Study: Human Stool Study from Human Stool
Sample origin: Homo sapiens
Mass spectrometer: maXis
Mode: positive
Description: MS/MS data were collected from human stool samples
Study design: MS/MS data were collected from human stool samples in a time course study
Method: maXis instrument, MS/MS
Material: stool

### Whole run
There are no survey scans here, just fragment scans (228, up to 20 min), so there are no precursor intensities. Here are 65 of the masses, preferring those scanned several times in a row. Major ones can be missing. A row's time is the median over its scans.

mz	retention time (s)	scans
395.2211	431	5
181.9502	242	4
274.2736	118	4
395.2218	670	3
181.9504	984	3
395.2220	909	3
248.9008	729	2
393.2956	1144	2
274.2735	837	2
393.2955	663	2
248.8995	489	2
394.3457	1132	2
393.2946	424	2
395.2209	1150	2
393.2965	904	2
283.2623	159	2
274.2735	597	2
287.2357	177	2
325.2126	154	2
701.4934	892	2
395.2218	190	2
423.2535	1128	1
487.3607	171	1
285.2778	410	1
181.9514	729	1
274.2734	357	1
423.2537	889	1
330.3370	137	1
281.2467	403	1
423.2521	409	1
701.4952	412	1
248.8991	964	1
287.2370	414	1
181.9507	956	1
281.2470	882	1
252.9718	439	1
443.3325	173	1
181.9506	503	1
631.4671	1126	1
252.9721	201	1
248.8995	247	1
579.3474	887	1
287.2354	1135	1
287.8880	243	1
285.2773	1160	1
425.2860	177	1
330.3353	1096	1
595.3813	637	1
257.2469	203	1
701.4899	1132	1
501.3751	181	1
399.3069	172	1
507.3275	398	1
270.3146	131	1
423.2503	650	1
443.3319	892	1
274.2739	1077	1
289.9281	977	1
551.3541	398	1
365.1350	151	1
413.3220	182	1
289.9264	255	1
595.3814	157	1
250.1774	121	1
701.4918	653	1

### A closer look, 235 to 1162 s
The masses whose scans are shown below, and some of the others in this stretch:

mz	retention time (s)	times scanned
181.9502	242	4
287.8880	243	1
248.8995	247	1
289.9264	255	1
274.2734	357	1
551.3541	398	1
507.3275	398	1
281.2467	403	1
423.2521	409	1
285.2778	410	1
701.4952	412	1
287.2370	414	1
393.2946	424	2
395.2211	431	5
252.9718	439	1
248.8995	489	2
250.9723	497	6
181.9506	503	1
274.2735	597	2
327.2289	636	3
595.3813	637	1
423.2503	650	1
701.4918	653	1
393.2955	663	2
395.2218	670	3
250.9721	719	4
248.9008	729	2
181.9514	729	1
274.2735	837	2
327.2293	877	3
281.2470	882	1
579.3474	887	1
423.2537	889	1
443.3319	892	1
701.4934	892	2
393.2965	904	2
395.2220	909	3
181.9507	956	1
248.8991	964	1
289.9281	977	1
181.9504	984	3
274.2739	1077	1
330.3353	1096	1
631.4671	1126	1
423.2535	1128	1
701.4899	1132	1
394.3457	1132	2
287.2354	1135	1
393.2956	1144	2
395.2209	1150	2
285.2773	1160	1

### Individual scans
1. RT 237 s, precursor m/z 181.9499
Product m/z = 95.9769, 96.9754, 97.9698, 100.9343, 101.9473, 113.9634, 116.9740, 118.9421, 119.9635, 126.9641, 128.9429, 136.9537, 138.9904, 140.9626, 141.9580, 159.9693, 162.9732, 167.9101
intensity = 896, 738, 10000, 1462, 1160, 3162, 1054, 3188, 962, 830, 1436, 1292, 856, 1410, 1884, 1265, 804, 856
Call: Reads as inorganic or metal-containing ion. A better scan would help confirm this.

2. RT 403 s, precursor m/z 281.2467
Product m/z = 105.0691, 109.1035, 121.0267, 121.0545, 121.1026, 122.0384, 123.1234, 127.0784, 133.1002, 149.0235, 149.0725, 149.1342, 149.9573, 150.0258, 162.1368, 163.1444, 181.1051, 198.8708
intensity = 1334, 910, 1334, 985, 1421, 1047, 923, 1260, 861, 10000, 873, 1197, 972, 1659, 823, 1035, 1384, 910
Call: Ion formula probably C18H33O2+. Some main peaks are unassigned, so the spectrum may be mixed.

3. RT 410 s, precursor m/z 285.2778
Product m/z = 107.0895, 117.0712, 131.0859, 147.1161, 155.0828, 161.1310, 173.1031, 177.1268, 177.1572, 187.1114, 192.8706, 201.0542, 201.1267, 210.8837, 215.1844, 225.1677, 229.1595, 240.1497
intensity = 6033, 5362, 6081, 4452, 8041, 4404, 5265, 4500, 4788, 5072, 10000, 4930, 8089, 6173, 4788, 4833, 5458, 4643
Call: Ion formula probably C18H37O2+. A better scan would help confirm this. Some main peaks are unassigned, so the spectrum may be mixed.

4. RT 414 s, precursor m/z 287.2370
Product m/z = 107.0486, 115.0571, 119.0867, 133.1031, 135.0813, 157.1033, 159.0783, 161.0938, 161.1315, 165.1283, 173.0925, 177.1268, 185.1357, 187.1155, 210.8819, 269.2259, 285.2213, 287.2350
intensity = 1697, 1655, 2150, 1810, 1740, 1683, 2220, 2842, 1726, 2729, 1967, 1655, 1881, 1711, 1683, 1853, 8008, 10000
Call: Composition C20H31O+; not identified further.

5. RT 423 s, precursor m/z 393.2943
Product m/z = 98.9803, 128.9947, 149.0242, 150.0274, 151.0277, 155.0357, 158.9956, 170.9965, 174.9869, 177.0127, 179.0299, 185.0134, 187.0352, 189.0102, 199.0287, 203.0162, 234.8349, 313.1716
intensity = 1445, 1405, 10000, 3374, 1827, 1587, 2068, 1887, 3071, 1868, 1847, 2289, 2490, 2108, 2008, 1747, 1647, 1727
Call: Ion formula probably C22H42NaO4+. A better scan would help confirm this. Some main peaks are unassigned, so the spectrum may be mixed.

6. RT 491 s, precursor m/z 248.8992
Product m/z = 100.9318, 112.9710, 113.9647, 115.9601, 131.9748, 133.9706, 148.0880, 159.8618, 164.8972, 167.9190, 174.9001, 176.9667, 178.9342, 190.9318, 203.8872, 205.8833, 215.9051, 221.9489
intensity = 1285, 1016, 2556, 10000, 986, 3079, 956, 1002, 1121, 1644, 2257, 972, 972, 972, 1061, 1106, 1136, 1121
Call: Mass differences fit C2H2O3 to 174.9001.

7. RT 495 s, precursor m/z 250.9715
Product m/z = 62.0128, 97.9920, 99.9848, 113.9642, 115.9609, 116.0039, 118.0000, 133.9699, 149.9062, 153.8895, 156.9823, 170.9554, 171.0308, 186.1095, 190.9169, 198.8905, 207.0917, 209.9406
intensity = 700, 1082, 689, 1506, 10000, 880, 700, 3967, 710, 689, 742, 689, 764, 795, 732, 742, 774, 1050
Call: Ranked ion formulas (unconfirmed): C7H8ClN2O2S2+, score 0.17.

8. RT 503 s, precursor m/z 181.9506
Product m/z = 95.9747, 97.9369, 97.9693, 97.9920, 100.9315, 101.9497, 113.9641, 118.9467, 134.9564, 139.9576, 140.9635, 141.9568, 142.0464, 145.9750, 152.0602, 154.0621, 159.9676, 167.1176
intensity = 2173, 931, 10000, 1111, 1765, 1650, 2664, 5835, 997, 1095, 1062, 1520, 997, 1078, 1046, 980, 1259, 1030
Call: Reads as inorganic or metal-containing ion. A better scan would help confirm this.

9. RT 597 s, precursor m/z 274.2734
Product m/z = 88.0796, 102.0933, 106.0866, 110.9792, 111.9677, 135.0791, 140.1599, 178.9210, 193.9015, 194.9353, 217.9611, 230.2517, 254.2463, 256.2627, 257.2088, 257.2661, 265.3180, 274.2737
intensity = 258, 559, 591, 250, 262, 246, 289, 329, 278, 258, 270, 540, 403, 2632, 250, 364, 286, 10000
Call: Ion formula probably C16H36NO2+.
Annotated peaks: 102.0933 C5H12NO+ (C11H24O lost); 106.0866 C4H12NO2+ (C12H24 lost); 256.2627 C16H34NO+ (H2O lost); 274.2737 C16H36NO2+ precursor
Ranked candidates: Palmitic acid, CCCCCCCCCCCCCCCC(=O)O as [M+NH4]+, p=18%; Lauryldiethanolamine, CCCCCCCCCCCCN(CCO)CCO as [M+H]+, p=5%; not listed, p=77%

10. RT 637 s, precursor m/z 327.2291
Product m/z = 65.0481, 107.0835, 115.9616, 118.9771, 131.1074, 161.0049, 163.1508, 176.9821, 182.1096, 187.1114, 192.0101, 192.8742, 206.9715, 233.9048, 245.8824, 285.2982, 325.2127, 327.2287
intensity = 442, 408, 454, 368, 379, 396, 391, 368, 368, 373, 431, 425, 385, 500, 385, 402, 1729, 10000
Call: Ion formula probably C20H32NaO2+. This ion alone may not settle the call.

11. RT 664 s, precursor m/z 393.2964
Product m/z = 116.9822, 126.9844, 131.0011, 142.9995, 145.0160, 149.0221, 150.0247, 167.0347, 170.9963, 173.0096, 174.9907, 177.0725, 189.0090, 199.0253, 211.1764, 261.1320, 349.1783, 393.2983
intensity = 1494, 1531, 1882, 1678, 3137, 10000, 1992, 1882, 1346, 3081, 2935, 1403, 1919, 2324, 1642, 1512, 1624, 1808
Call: Ion formula probably C22H42NaO4+. The call may need more than this one scan. Some main peaks are unassigned, so the spectrum may be mixed.

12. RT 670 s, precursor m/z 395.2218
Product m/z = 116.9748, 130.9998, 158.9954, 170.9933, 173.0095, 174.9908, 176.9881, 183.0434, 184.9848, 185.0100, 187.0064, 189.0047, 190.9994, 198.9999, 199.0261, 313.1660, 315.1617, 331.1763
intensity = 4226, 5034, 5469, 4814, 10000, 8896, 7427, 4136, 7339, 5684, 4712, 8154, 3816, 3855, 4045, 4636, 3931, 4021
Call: Reads as metal adduct ion. A better scan would help confirm this.

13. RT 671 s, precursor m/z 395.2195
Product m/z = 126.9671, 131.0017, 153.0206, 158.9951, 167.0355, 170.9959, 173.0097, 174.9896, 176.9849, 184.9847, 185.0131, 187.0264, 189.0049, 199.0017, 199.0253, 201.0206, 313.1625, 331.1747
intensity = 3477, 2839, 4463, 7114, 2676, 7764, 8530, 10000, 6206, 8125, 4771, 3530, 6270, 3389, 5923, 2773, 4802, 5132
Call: Reads as metal adduct ion. A better scan would help confirm this.

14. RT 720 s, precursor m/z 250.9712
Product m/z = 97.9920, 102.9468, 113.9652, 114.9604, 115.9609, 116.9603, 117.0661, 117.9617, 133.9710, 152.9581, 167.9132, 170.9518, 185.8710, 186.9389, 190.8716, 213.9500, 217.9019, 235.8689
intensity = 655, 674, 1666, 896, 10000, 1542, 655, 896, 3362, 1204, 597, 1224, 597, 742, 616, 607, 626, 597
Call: Ranked ion formulas (unconfirmed): C7H8ClN2O2S2+, score 0.27.

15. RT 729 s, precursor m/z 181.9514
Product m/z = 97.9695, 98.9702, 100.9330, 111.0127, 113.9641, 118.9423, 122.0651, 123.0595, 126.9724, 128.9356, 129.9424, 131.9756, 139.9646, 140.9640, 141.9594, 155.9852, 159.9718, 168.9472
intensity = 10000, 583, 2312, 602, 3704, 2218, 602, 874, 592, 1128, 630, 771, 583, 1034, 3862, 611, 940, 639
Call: Reads as inorganic or metal-containing ion.

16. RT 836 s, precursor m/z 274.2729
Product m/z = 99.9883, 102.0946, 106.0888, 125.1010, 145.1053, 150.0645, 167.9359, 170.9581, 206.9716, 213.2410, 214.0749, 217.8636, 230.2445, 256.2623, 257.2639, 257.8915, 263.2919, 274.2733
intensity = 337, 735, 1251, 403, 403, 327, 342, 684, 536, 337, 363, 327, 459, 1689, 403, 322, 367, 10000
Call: Ion formula probably C16H36NO2+.

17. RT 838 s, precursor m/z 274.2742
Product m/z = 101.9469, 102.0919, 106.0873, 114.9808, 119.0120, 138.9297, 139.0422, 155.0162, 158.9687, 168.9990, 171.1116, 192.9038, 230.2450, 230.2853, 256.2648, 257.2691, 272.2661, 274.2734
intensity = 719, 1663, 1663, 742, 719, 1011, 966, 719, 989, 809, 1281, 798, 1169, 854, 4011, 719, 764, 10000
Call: Ion formula probably C16H36NO2+.

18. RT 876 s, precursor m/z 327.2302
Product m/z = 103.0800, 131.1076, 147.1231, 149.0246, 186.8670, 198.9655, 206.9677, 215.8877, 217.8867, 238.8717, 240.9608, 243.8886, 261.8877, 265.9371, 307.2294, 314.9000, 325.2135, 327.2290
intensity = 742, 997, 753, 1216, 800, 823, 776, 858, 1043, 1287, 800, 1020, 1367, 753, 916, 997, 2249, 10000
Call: Ion formula probably C20H32NaO2+. This ion alone may not settle the call.

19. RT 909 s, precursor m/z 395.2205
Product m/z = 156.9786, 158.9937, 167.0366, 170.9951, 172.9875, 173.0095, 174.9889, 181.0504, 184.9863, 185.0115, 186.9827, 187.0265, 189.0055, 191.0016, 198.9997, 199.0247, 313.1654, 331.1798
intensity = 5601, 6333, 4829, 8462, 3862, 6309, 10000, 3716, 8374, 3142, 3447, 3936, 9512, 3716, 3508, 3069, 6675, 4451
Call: Reads as metal adduct ion. A better scan would help confirm this.

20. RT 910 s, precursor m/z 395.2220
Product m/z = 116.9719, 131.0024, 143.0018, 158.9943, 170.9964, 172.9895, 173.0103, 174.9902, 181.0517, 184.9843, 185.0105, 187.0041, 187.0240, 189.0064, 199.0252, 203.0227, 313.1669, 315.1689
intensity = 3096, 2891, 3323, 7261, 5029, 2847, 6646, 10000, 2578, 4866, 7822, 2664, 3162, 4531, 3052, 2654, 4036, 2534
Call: Reads as metal adduct ion. A better scan would help confirm this.

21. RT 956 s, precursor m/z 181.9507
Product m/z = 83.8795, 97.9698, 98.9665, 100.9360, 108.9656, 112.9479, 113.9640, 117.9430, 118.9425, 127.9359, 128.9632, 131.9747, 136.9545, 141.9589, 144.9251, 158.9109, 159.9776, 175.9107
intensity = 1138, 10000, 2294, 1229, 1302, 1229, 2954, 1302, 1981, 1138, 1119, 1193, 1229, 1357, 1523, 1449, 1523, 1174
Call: Reads as inorganic or metal-containing ion. A better scan would help confirm this.

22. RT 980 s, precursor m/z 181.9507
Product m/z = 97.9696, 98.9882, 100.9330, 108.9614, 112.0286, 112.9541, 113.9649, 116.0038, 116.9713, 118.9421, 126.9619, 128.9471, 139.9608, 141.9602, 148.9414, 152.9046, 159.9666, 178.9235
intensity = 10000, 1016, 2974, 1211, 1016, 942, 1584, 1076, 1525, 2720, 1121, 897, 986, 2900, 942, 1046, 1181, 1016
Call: Reads as inorganic or metal-containing ion. A better scan would help confirm this.

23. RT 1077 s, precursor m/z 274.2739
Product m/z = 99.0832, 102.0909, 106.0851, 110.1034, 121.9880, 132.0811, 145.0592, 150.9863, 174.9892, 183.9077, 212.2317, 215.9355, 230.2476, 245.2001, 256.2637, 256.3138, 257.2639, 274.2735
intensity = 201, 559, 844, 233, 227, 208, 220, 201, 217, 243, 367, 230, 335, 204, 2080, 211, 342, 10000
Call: Ion formula probably C16H36NO2+.
Annotated peaks: 102.0909 C5H12NO+ (C11H24O lost); 106.0851 C4H12NO2+ (C12H24 lost); 230.2476 C14H32NO+ (C2H4O lost); 256.2637 C16H34NO+ (H2O lost); 274.2735 C16H36NO2+ precursor
Ranked candidates: Palmitic acid, CCCCCCCCCCCCCCCC(=O)O as [M+NH4]+, p=10%; Lauryldiethanolamine, CCCCCCCCCCCCN(CCO)CCO as [M+H]+, p=4%; not listed, p=86%

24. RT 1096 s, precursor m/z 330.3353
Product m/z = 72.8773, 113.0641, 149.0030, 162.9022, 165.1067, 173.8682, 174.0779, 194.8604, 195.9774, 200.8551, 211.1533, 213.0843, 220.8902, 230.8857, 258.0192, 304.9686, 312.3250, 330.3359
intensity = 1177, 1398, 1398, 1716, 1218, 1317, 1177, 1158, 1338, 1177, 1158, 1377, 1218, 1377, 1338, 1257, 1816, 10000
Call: Ion formula probably C20H44NO2+. A better scan would help confirm this. Some main peaks are unassigned, so the spectrum may be mixed.

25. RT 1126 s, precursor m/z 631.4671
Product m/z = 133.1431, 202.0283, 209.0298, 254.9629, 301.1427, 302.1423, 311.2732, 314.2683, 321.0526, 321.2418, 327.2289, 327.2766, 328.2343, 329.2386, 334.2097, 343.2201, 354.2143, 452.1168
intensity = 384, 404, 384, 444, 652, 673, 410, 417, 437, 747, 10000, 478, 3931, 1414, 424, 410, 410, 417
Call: Ranked ion formulas (unconfirmed): C37H63N2O6+, score 0.10.

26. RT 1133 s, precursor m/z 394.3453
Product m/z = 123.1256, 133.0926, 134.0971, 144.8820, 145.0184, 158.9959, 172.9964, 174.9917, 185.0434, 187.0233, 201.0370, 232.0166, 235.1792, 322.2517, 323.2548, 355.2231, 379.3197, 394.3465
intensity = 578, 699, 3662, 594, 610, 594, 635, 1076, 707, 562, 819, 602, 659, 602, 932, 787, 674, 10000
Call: Ion formula probably C28H44N+. A better scan would help confirm this.

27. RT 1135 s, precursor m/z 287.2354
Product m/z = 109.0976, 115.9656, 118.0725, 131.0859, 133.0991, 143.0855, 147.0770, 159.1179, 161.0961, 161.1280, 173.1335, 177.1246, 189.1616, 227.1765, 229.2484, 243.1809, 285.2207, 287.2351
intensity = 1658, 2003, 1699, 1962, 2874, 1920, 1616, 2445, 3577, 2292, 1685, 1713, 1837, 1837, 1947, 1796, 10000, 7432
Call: Ion formula probably C20H31O+.

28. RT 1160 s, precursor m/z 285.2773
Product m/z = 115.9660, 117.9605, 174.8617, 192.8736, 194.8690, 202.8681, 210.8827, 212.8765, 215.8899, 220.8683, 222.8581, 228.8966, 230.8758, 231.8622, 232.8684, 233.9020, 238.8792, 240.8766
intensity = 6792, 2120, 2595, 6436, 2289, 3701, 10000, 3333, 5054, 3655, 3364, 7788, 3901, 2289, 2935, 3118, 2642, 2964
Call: Reads as inorganic or metal-containing ion. A better scan would help confirm this.

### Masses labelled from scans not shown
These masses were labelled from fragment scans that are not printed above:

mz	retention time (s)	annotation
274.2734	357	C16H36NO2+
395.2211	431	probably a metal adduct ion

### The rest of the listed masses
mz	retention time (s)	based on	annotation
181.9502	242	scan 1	probably an inorganic or metal-containing ion
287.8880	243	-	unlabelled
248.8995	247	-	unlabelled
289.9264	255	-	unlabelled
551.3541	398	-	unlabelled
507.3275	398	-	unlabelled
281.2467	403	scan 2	tentatively C18H33O2+ (the spectrum may be mixed)
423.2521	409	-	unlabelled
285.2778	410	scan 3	tentatively C18H37O2+ (the spectrum may be mixed)
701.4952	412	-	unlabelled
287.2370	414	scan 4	probably C20H31O+
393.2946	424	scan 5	tentatively C22H42NaO4+ (the spectrum may be mixed)
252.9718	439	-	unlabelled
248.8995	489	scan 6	unlabelled
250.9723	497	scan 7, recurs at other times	unlabelled (perhaps background, or a peak's tail)
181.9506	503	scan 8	probably an inorganic or metal-containing ion
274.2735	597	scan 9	tentatively C16H36NO2+
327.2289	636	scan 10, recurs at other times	tentatively C20H32NaO2+ (perhaps background, or a peak's tail)
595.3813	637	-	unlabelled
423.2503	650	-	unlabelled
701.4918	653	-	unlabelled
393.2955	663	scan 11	tentatively C22H42NaO4+ (the spectrum may be mixed)
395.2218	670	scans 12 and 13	probably a metal adduct ion
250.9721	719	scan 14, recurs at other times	unlabelled (perhaps background, or a peak's tail)
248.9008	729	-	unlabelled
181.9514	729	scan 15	probably an inorganic or metal-containing ion
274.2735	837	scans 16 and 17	tentatively C16H36NO2+
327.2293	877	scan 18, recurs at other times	tentatively C20H32NaO2+ (perhaps background, or a peak's tail)
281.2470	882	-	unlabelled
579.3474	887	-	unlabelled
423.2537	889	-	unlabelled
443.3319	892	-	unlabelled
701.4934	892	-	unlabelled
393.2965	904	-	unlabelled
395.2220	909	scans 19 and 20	probably a metal adduct ion
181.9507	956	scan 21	probably an inorganic or metal-containing ion
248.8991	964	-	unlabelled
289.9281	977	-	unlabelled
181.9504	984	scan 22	probably an inorganic or metal-containing ion
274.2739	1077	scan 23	tentatively C16H36NO2+
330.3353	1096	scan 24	tentatively C20H44NO2+ (the spectrum may be mixed)
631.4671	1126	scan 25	unlabelled
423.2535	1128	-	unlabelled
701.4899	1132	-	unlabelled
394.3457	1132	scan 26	tentatively C28H44N+
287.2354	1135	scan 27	tentatively C20H31O+
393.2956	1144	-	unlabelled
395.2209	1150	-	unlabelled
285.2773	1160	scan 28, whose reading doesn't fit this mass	unlabelled